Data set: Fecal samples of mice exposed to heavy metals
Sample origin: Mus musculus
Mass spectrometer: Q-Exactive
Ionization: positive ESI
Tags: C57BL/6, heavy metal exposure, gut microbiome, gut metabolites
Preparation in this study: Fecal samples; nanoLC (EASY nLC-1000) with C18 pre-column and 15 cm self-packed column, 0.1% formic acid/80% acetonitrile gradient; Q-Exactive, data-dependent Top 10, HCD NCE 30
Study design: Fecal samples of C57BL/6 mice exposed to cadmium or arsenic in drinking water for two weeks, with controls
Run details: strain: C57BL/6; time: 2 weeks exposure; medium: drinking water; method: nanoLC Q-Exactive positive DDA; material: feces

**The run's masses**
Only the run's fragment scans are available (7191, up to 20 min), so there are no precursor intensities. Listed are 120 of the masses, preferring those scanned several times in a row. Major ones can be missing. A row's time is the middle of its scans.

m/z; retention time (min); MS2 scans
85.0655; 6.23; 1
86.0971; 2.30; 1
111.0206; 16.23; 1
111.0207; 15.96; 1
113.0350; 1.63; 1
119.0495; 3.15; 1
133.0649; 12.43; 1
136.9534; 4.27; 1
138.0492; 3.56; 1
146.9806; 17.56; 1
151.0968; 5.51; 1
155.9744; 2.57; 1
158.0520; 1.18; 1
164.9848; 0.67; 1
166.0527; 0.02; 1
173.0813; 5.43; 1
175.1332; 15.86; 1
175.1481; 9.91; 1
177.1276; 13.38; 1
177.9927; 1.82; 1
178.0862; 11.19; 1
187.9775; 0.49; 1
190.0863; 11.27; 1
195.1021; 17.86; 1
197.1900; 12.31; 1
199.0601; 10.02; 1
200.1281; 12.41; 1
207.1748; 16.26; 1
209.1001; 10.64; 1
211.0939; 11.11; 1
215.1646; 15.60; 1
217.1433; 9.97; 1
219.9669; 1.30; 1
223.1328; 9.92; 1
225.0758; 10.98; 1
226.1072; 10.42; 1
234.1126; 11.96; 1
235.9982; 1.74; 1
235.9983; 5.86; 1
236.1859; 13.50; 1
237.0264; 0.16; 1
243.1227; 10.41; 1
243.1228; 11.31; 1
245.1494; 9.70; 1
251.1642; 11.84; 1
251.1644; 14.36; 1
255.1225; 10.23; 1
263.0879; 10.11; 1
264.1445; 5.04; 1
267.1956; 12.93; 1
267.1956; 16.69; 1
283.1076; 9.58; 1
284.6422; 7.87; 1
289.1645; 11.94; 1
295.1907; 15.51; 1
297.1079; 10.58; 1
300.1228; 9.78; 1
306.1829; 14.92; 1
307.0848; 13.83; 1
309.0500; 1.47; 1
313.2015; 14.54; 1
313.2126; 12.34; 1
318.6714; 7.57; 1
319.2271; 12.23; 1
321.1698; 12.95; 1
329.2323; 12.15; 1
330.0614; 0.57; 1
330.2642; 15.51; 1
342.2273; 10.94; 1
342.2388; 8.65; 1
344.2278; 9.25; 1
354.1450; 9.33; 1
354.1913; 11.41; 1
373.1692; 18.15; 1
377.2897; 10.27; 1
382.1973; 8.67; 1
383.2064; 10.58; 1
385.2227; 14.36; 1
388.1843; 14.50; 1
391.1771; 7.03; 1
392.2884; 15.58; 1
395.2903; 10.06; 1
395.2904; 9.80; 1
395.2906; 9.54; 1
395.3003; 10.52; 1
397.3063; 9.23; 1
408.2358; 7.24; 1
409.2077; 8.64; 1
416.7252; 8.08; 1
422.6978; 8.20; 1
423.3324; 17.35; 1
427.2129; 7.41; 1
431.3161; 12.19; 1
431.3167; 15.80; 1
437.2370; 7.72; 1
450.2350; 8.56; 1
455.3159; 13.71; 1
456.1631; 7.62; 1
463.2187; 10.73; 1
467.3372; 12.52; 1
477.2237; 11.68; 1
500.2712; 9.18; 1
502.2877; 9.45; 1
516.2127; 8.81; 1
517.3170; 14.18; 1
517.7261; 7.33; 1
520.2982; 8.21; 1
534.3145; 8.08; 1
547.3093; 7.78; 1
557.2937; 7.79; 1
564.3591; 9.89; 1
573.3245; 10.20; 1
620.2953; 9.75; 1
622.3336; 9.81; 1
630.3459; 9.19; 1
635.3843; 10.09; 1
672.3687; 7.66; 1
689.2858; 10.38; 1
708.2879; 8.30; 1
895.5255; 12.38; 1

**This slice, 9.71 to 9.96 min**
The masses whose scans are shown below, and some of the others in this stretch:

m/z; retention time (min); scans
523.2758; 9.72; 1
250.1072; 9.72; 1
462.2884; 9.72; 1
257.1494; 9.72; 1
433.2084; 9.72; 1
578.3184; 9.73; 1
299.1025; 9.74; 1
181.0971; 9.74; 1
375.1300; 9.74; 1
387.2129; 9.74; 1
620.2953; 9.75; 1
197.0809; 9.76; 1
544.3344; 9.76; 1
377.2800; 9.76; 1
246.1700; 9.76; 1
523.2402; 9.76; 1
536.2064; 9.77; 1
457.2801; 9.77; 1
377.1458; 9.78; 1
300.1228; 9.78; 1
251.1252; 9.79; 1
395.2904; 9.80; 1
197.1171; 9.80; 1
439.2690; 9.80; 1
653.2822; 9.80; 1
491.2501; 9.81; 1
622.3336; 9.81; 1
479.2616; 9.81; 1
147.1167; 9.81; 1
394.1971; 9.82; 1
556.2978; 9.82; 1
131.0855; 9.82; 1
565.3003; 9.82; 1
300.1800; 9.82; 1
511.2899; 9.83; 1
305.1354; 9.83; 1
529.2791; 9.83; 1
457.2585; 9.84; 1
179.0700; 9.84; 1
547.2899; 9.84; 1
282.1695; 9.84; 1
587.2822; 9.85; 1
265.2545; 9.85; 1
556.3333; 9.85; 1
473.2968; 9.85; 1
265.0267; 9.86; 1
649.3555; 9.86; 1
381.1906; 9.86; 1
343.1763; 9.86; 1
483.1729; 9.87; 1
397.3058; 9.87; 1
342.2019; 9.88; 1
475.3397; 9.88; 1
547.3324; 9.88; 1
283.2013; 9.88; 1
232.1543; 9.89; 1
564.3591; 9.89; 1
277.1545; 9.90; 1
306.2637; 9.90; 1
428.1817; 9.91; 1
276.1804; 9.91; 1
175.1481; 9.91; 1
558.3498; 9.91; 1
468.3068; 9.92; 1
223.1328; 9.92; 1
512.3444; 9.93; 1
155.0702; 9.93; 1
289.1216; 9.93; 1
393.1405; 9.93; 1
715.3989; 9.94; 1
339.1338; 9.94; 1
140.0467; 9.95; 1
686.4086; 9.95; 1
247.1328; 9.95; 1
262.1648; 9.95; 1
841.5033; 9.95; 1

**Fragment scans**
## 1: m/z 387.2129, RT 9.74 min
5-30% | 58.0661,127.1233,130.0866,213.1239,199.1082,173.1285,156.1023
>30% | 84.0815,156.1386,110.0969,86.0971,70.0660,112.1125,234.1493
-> Low-mass fragments fit 127.1233 C7H15N2+, 112.1125 C7H14N+, 110.0969 C7H12N+, 86.0971 C5H12N+, 84.0815 C5H10N+, 70.0660 C4H8N+, 58.0661 C3H8N+. Commonly read as 86.0971 (leucine or isoleucine immonium), 84.0815 (lysine or pipecolate immonium), 70.0660 (proline immonium), though other structures fit. Ranked ion formulas (unconfirmed): C18H31N2O7+ 0.49.

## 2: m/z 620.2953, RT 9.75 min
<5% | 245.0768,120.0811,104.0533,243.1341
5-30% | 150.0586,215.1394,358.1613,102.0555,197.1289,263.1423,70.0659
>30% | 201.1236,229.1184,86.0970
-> Low-mass fragments fit 102.0555 C4H8NO2+, 86.0970 C5H12N+, 70.0659 C4H8N+. Commonly read as 86.0970 (leucine or isoleucine immonium), though other structures fit.

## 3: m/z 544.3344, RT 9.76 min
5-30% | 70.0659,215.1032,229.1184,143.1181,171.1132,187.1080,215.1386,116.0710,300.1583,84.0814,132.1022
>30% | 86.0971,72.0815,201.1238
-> Ion formula probably C25H46N5O8+.
Annotated peaks:
  70.0659 C4H8N+
  72.0815 C4H10N+
  84.0814 C5H10N+
  86.0971 C5H12N+
  116.0710 C5H10NO2+
  132.1022 C6H14NO2+
  143.1181 C7H15N2O+
  171.1132 C8H15N2O2+
  187.1080 C8H15N2O3+
  201.1238 C9H17N2O3+
  215.1032 C9H15N2O4+
  229.1184 C10H17N2O4+

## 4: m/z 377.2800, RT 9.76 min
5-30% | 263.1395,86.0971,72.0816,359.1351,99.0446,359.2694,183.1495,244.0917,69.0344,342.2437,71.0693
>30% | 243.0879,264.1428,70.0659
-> Ion formula probably C22H37N2O3+.

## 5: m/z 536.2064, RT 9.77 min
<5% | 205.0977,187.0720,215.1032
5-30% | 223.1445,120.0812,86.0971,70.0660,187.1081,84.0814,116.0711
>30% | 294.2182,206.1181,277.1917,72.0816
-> Ion C25H34N3O8S+, likely [M+H]+ of C25H33N3O8S; structure open.
Annotated peaks:
  70.0660 C4H8N+
  72.0816 C4H10N+
  84.0814 C5H10N+
  86.0971 C5H12N+
  116.0711 C5H10NO2+
  120.0812 C8H10N+
  187.0720 C7H11N2O4+
  187.1081 C8H15N2O3+
  205.0977 C11H13N2O2+
  206.1181 C12H16NO2+
  223.1445 C12H19N2O2+
  277.1917 C16H25N2O2+
  294.2182 C16H28N3O2+

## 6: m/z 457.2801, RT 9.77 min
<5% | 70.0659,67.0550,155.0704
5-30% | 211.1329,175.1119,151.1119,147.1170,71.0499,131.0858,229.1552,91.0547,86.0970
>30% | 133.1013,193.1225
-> Ion formula probably C24H41O8+.
Annotated peaks:
  67.0550 C5H7+
  71.0499 C4H7O+
  91.0547 C7H7+
  131.0858 C10H11+
  133.1013 C10H13+
  147.1170 C11H15+
  151.1119 C10H15O+
  155.0704 C8H11O3+
  175.1119 C12H15O+
  193.1225 C12H17O2+
  211.1329 C12H19O3+

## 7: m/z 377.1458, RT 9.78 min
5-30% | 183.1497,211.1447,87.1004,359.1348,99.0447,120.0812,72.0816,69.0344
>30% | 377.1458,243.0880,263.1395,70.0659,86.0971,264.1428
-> Tentatively Riboflavin, Cc1cc2nc3c(=O)[nH]c(=O)nc-3n(CC(O)C(O)C(O)CO)c2cc1C (C17H20N4O6, [M+H]+). Class: Pteridines and derivatives.
Candidates for C17H20N4O6 [M+H]+, with the chance of each:
  Riboflavin, Cc1cc2nc3c(=O)[nH]c(=O)nc-3n(CC(O)C(O)C(O)CO)c2cc1C 0.54
  Cc1cccc2c1nc1c(=O)n(C)c(=O)nc-1n2CC(O)C(O)C(O)CO 0.11
  Cc1cc2nc3[nH]c(=O)n(CC(O)C(O)C(O)CO)c(=O)c3nc2cc1C 0.11
  Cc1cc2nc(-c3nnco3)c(=O)n(CC(O)C(O)C(O)CO)c2cc1C 0.08
  something else 0.16
Annotated peaks:
  69.0344 C4H5O+
  70.0659 C4H8N+
  72.0816 C4H10N+
  86.0971 C5H12N+
  99.0447 C5H7O2+
  120.0812 C8H10N+
  263.1395 C14H19N2O3+
  359.1348 C17H19N4O5+ (H2O lost)
  377.1458 C17H21N4O6+ (precursor)

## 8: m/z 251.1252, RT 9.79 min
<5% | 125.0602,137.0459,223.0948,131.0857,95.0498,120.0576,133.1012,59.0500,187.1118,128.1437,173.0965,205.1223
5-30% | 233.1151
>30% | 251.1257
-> A weak lead: FA 12:2;O2, C12H20O4, [M+Na]+. A better scan would help confirm this.
Annotated peaks:
  59.0500 C3H7O+
  95.0498 C6H7O+
  120.0576 C8H8O+•
  125.0602 C7H9O2+
  131.0857 C10H11+
  133.1012 C10H13+
  173.0965 C12H13O+
  223.0948 C10H16NaO4+ (C2H4 lost)
  233.1151 C12H18NaO3+ (H2O lost)
  251.1257 C12H20NaO4+ (precursor)

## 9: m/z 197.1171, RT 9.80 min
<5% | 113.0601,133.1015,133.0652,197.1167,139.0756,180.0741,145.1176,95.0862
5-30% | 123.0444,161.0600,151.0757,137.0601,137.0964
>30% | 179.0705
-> The ion is C11H17O3+. Much of the strong signal is not assigned to this ion.

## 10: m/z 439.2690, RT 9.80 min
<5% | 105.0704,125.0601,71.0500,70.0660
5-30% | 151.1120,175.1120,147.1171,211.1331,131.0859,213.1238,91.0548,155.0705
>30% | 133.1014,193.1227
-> Ion formula probably C24H39O7+. Another ion of the same compound would help confirm this.
Annotated peaks:
  71.0500 C4H7O+
  91.0548 C7H7+
  105.0704 C8H9+
  125.0601 C7H9O2+
  131.0859 C10H11+
  133.1014 C10H13+
  147.1171 C11H15+
  151.1120 C10H15O+
  155.0705 C8H11O3+
  175.1120 C12H15O+
  193.1227 C12H17O2+
  211.1331 C12H19O3+

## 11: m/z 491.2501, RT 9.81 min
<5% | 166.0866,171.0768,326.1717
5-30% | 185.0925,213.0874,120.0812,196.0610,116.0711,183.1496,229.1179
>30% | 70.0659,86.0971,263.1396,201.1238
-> Ion C24H35N4O7+, likely [M+H]+ of C24H34N4O7; structure open.
Candidates for C24H34N4O7 [M+H]+, with the chance of each:
  CCC(C)C(NC(=O)C(N)CC(=O)O)C(=O)N1CCCC1C(=O)NC(Cc1ccccc1)C(=O)O 0.07
  CC(C)CC(N)C(=O)NC(CC(=O)O)C(=O)N1CCCC1C(=O)NC(Cc1ccccc1)C(=O)O (in silico) 0.03
  something else 0.90
Annotated peaks:
  70.0659 C4H8N+
  86.0971 C5H12N+
  116.0711 C5H10NO2+
  120.0812 C8H10N+
  166.0866 C9H12NO2+
  171.0768 C7H11N2O3+
  183.1496 C10H19N2O+
  185.0925 C8H13N2O3+
  196.0610 C9H10NO4+
  201.1238 C9H17N2O3+
  213.0874 C9H13N2O4+
  263.1396 C14H19N2O3+
  326.1717 C15H24N3O5+

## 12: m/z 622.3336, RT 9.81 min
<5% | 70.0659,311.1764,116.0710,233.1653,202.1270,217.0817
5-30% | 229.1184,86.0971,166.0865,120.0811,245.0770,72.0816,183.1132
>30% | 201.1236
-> Low-mass fragments fit 120.0811 C8H10N+, 86.0971 C5H12N+, 72.0816 C4H10N+. Commonly read as 120.0811 (phenylalanine immonium), 86.0971 (leucine or isoleucine immonium), though other structures fit.

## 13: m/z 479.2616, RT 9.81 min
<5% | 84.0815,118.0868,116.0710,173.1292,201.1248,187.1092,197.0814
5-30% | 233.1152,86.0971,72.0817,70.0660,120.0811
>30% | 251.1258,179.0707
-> Appears at about the same time as scan 8, and the two masses fit one molecule, C12H20O4, as [M+Na]+ there and [2M+Na]+ here. Without that clue: Low-mass fragments fit 120.0811 C8H10N+, 86.0971 C5H12N+, 72.0817 C4H10N+, 70.0660 C4H8N+.

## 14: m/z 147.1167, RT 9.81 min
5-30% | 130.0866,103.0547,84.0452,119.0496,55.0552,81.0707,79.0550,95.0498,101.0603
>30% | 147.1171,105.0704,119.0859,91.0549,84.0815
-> Mass differences fit C2H4 to 119.0859, C3H6 to 105.0704, C4H8 to 91.0549. Low-mass fragments fit 119.0859 C9H11+, 105.0704 C8H9+, 103.0547 C8H7+, 91.0549 C7H7+, 81.0707 C6H9+, 79.0550 C6H7+, 55.0552 C4H7+. Commonly read as 91.0549 (benzyl or tropylium), though other structures fit.

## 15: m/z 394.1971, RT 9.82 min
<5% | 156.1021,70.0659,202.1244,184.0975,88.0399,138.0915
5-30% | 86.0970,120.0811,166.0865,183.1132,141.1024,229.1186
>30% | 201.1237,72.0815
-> Tentatively Asp-Ile-Phe, CCC(C)C(NC(=O)C(N)CC(=O)O)C(=O)NC(Cc1ccccc1)C(=O)O or a related isomer (C19H27N3O6, [M+H]+). Class: Polypeptides.
Candidates for C19H27N3O6 [M+H]+, with the chance of each:
  Asp-Ile-Phe, CCC(C)C(NC(=O)C(N)CC(=O)O)C(=O)NC(Cc1ccccc1)C(=O)O 0.44
  Asp-Leu-Phe, CC(C)CC(NC(=O)C(N)CC(=O)O)C(=O)NC(Cc1ccccc1)C(=O)O 0.07
  something else 0.49
Annotated peaks:
  72.0815 C4H10N+
  86.0970 C5H12N+
  120.0811 C8H10N+
  141.1024 C7H13N2O+
  156.1021 C8H14NO2+
  166.0865 C9H12NO2+
  183.1132 C9H15N2O2+
  201.1237 C9H17N2O3+
  229.1186 C10H17N2O4+

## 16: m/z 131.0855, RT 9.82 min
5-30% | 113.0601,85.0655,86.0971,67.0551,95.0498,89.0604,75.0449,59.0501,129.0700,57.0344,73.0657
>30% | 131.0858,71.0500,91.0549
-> Low-mass fragments fit 129.0700 C10H9+, 91.0549 C7H7+, 67.0551 C5H7+. Commonly read as 91.0549 (benzyl or tropylium), though other structures fit.

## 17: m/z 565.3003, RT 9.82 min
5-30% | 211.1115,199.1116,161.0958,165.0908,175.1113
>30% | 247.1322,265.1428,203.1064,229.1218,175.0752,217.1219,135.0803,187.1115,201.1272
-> No annotation.

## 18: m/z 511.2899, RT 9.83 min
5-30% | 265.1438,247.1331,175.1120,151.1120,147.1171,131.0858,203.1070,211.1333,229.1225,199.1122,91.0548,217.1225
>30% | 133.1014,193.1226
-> Ion formula probably C27H43O9+.
Annotated peaks:
  91.0548 C7H7+
  131.0858 C10H11+
  133.1014 C10H13+
  147.1171 C11H15+
  151.1120 C10H15O+
  175.1120 C12H15O+
  193.1226 C12H17O2+
  199.1122 C14H15O+
  203.1070 C13H15O2+
  211.1333 C12H19O3+
  217.1225 C14H17O2+
  229.1225 C15H17O2+
  247.1331 C15H19O3+
  265.1438 C15H21O4+

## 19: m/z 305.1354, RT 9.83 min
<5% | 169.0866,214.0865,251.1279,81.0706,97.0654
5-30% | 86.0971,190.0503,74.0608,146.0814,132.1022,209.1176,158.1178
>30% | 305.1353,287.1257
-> Mass differences fit H2O to 287.1257. Low-mass fragments fit 146.0814 C6H12NO3+, 97.0654 C6H9O+, 86.0971 C5H12N+, 81.0706 C6H9+, 74.0608 C3H8NO+.

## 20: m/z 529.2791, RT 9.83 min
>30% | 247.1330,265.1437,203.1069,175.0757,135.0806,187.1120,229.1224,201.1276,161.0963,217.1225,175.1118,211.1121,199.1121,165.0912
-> Possibly a dimer of the ion at 265.1437.

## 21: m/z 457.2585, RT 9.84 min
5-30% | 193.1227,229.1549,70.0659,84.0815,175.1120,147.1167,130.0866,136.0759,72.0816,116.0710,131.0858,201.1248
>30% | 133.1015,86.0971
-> Low-mass fragments fit 147.1167 C11H15+, 133.1015 C10H13+, 131.0858 C10H11+, 116.0710 C5H10NO2+, 86.0971 C5H12N+, 84.0815 C5H10N+, 72.0816 C4H10N+, 70.0659 C4H8N+. Commonly read as 86.0971 (leucine or isoleucine immonium), 84.0815 (lysine or pipecolate immonium), 70.0659 (proline immonium), though other structures fit.

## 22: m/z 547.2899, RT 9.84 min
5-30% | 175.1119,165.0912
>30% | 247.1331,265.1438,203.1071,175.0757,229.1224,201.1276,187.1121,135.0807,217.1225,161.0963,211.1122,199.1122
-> Unassigned.

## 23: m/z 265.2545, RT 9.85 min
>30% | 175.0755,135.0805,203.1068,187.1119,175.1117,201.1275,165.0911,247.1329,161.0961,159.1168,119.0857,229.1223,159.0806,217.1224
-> Unassigned.

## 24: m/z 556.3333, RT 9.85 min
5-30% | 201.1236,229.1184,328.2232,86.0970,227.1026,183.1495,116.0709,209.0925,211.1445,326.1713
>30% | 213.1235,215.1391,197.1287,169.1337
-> Ion formula probably C26H46N5O8+. A better scan would help confirm this.
Annotated peaks:
  86.0970 C5H12N+
  116.0709 C5H10NO2+
  169.1337 C9H17N2O+
  183.1495 C10H19N2O+
  197.1287 C10H17N2O2+
  201.1236 C9H17N2O3+
  209.0925 C10H13N2O3+
  211.1445 C11H19N2O2+
  213.1235 C10H17N2O3+
  215.1391 C10H19N2O3+
  229.1184 C10H17N2O4+
  326.1713 C15H24N3O5+
  328.2232 C16H30N3O4+

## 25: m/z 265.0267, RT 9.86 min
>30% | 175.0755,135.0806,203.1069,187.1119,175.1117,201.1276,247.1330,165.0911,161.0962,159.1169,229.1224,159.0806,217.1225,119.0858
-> No confident match or formula.

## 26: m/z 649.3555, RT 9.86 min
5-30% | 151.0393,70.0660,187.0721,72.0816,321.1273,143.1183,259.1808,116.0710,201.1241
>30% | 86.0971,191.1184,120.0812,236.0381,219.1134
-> Ion C31H49N6O9+, likely [M+H]+ of C31H48N6O9; structure open. Class: Polypeptides. A better scan would help confirm this.
Annotated peaks:
  70.0660 C4H8N+
  72.0816 C4H10N+
  86.0971 C5H12N+
  116.0710 C5H10NO2+
  120.0812 C8H10N+
  143.1183 C7H15N2O+
  151.0393 C8H7O3+
  187.0721 C7H11N2O4+
  191.1184 C11H15N2O+
  201.1241 C9H17N2O3+
  219.1134 C12H15N2O2+
  259.1808 C16H23N2O+

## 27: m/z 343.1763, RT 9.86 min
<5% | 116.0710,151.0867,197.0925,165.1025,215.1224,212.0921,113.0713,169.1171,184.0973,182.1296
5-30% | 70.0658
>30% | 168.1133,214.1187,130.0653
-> Ion C18H23N4O3+, likely [M+H]+ of C18H22N4O3; structure open.
Annotated peaks:
  70.0658 C4H8N+
  116.0710 C5H10NO2+
  130.0653 C9H8N+
  168.1133 C8H14N3O+
  214.1187 C9H16N3O3+

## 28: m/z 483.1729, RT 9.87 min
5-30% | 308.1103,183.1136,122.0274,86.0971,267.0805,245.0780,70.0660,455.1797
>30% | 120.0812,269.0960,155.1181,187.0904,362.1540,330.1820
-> Low-mass fragments fit 120.0812 C8H10N+, 86.0971 C5H12N+, 70.0660 C4H8N+. Commonly read as 120.0812 (phenylalanine immonium), 86.0971 (leucine or isoleucine immonium), though other structures fit.

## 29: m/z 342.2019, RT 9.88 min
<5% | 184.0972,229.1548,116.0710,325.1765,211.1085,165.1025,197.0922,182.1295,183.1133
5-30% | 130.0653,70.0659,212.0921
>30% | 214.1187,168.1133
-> Ion C16H28N3O5+, likely [M+H]+ of C16H27N3O5; structure open. A better scan would help confirm this.
Annotated peaks:
  70.0659 C4H8N+
  130.0653 C9H8N+
  168.1133 C8H14N3O+
  184.0972 C9H14NO3+
  212.0921 C10H14NO4+
  214.1187 C9H16N3O3+
  229.1548 C11H21N2O3+

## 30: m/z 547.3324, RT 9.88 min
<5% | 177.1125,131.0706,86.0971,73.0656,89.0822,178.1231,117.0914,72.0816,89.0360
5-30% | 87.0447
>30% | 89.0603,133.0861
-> [M+H]+ of C24H50O13, probably dodecaethylene glycol, OCCOCCOCCOCCOCCOCCOCCOCCOCCOCCOCCOCCO. Class: Organooxygen compounds.
Candidates for C24H50O13 [M+H]+, with the chance of each:
  dodecaethylene glycol, OCCOCCOCCOCCOCCOCCOCCOCCOCCOCCOCCOCCO 0.84
  something else 0.16
Annotated peaks:
  87.0447 C4H7O2+
  89.0603 C4H9O2+
  133.0861 C6H13O3+

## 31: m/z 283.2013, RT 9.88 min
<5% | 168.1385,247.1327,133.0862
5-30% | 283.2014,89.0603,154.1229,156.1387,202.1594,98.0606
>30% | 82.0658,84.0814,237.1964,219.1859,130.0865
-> The ion is C15H27N2O3+. Class: Carboxylic acids and derivatives. A better scan would help confirm this.
Annotated peaks:
  82.0658 C5H8N+
  84.0814 C5H10N+
  98.0606 C5H8NO+
  130.0865 C6H12NO2+
  154.1229 C9H16NO+
  156.1387 C9H18NO+
  168.1385 C10H18NO+
  202.1594 C14H20N+
  219.1859 C14H23N2+ (CH2O2 + H2O lost)
  237.1964 C14H25N2O+ (CH2O2 lost)
  283.2014 C15H27N2O3+ (precursor)

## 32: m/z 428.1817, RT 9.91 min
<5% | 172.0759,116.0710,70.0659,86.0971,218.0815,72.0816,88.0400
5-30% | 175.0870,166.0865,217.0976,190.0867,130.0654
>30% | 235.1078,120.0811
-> [M+H]+ of C22H25N3O6; probably Asp-Phe-Phe, NC(CC(=O)O)C(=O)NC(Cc1ccccc1)C(=O)NC(Cc1ccccc1)C(=O)O or a near isomer. Class: Polypeptides.
Annotated peaks:
  70.0659 C4H8N+
  86.0971 C5H12N+
  116.0710 C5H10NO2+
  120.0811 C8H10N+
  130.0654 C9H8N+
  166.0865 C9H12NO2+
  172.0759 C11H10NO+
  175.0870 C10H11N2O+
  190.0867 C11H12NO2+
  217.0976 C12H13N2O2+
  235.1078 C12H15N2O3+

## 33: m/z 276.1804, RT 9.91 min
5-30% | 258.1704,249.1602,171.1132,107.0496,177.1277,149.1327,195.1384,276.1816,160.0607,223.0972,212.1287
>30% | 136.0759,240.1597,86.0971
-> Ion C13H26NO5+, likely [M+H]+ of C13H25NO5; structure open.
Annotated peaks:
  86.0971 C5H12N+
  107.0496 C7H7O+
  136.0759 C8H10NO+
  149.1327 C11H17+
  160.0607 C6H10NO4+
  177.1277 C12H17O+
  195.1384 C12H19O2+
  212.1287 C11H18NO3+
  240.1597 C13H22NO3+ (2 H2O lost)
  258.1704 C13H24NO4+ (H2O lost)
  276.1816 C13H26NO5+ (precursor)

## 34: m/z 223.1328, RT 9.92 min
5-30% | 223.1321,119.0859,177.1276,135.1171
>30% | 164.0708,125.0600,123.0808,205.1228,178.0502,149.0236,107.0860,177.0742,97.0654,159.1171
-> The ion is C13H19O3+.
Annotated peaks:
  97.0654 C6H9O+
  107.0860 C8H11+
  119.0859 C9H11+
  123.0808 C8H11O+
  125.0600 C7H9O2+ (C6H10O lost)
  135.1171 C10H15+ (C3H4O3 lost)
  159.1171 C12H15+ (CH2O2 + H2O lost)
  177.1276 C12H17O+ (CH2O2 lost)
  205.1228 C13H17O2+ (H2O lost)
  223.1321 C13H19O3+ (precursor)

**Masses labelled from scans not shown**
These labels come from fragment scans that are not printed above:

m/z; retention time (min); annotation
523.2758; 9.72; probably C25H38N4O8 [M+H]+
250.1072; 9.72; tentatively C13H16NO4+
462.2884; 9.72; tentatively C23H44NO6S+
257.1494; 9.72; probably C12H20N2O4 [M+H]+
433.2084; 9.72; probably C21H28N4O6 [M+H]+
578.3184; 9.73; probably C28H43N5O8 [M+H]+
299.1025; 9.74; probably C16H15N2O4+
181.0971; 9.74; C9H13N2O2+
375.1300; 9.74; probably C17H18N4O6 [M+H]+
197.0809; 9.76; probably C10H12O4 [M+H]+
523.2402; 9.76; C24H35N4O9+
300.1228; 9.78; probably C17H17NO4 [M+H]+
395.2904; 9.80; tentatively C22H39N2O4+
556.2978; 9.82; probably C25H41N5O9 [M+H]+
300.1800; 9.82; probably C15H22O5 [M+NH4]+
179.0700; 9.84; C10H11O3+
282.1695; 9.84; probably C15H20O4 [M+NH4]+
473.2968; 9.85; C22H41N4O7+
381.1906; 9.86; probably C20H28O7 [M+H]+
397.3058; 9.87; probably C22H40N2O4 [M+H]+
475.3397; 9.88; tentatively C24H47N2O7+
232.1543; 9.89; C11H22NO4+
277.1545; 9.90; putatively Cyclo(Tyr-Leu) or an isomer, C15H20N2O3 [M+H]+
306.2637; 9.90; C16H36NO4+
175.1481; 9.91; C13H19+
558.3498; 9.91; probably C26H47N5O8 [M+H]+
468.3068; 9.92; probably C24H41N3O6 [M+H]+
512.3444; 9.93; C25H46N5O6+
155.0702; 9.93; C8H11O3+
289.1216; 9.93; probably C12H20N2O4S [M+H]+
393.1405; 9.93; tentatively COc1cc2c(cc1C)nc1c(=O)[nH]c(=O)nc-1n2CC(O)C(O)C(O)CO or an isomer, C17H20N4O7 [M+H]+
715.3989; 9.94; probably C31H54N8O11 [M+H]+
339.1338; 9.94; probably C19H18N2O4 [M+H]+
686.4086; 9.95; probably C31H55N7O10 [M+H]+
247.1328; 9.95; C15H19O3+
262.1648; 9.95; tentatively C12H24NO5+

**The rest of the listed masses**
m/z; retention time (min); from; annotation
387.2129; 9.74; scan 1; not assigned
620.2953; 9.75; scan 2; not assigned
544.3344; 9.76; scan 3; tentatively C25H46N5O8+
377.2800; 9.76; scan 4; tentatively C22H37N2O3+
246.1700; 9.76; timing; probably [M+NH4]+ of the molecule that gives 251.1252 (tentatively FA 12:2;O2)
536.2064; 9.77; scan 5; probably C25H33N3O8S [M+H]+
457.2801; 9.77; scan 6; tentatively C24H41O8+
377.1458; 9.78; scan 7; tentatively Riboflavin, C17H20N4O6 [M+H]+
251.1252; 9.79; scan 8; tentatively FA 12:2;O2, C12H20O4 [M+Na]+
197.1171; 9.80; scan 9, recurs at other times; probably C11H17O3+ (the spectrum may be mixed) (perhaps background, or a peak's tail)
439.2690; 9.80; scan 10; tentatively C24H39O7+
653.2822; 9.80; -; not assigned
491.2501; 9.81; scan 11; probably C24H34N4O7 [M+H]+
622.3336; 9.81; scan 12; not assigned
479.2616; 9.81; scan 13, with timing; probably [2M+Na]+ of the molecule that gives 251.1252 (tentatively FA 12:2;O2)
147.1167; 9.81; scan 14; not assigned
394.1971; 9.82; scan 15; tentatively Asp-Ile-Phe or an isomer, C19H27N3O6 [M+H]+
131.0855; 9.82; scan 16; not assigned
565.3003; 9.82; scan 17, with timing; probably [2M+H]+ of the molecule that gives 300.1800 (C15H22O5)
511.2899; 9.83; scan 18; tentatively C27H43O9+
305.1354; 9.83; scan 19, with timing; probably [M+Na]+ of the molecule that gives 300.1800 (C15H22O5)
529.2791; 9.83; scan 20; not assigned
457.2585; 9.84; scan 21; not assigned
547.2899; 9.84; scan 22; not assigned
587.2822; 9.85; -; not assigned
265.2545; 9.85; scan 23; not assigned
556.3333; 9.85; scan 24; tentatively C26H46N5O8+
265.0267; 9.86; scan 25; not assigned
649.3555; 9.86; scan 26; probably C31H48N6O9 [M+H]+
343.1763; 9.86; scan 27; probably C18H22N4O3 [M+H]+
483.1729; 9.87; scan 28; not assigned
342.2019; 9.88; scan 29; probably C16H27N3O5 [M+H]+
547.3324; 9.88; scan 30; likely dodecaethylene glycol, C24H50O13 [M+H]+, usually a lab contaminant
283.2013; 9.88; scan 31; probably C15H27N2O3+
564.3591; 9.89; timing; probably [M+NH4]+ of the molecule that gives 547.3324 (likely dodecaethylene glycol), usually a lab contaminant
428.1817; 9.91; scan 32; likely Asp-Phe-Phe or an isomer, C22H25N3O6 [M+H]+
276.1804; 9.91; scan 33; probably C13H25NO5 [M+H]+
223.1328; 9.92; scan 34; C13H19O3+
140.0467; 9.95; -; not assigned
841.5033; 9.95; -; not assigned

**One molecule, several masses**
- At 9.79 min, 3 masses probably come from one molecule, tentatively FA 12:2;O2 (C12H20O4): 251.1252 [M+Na]+, 246.1700 [M+NH4]+ and 479.2616 [2M+Na]+.
- At 9.82 min, 3 masses probably come from one molecule, C15H22O5: 300.1800 [M+NH4]+, 305.1354 [M+Na]+ and 565.3003 [2M+H]+.
- At 9.88 min, 2 masses probably come from one molecule, likely dodecaethylene glycol (C24H50O13), usually a lab contaminant: 547.3324 [M+H]+ and 564.3591 [M+NH4]+.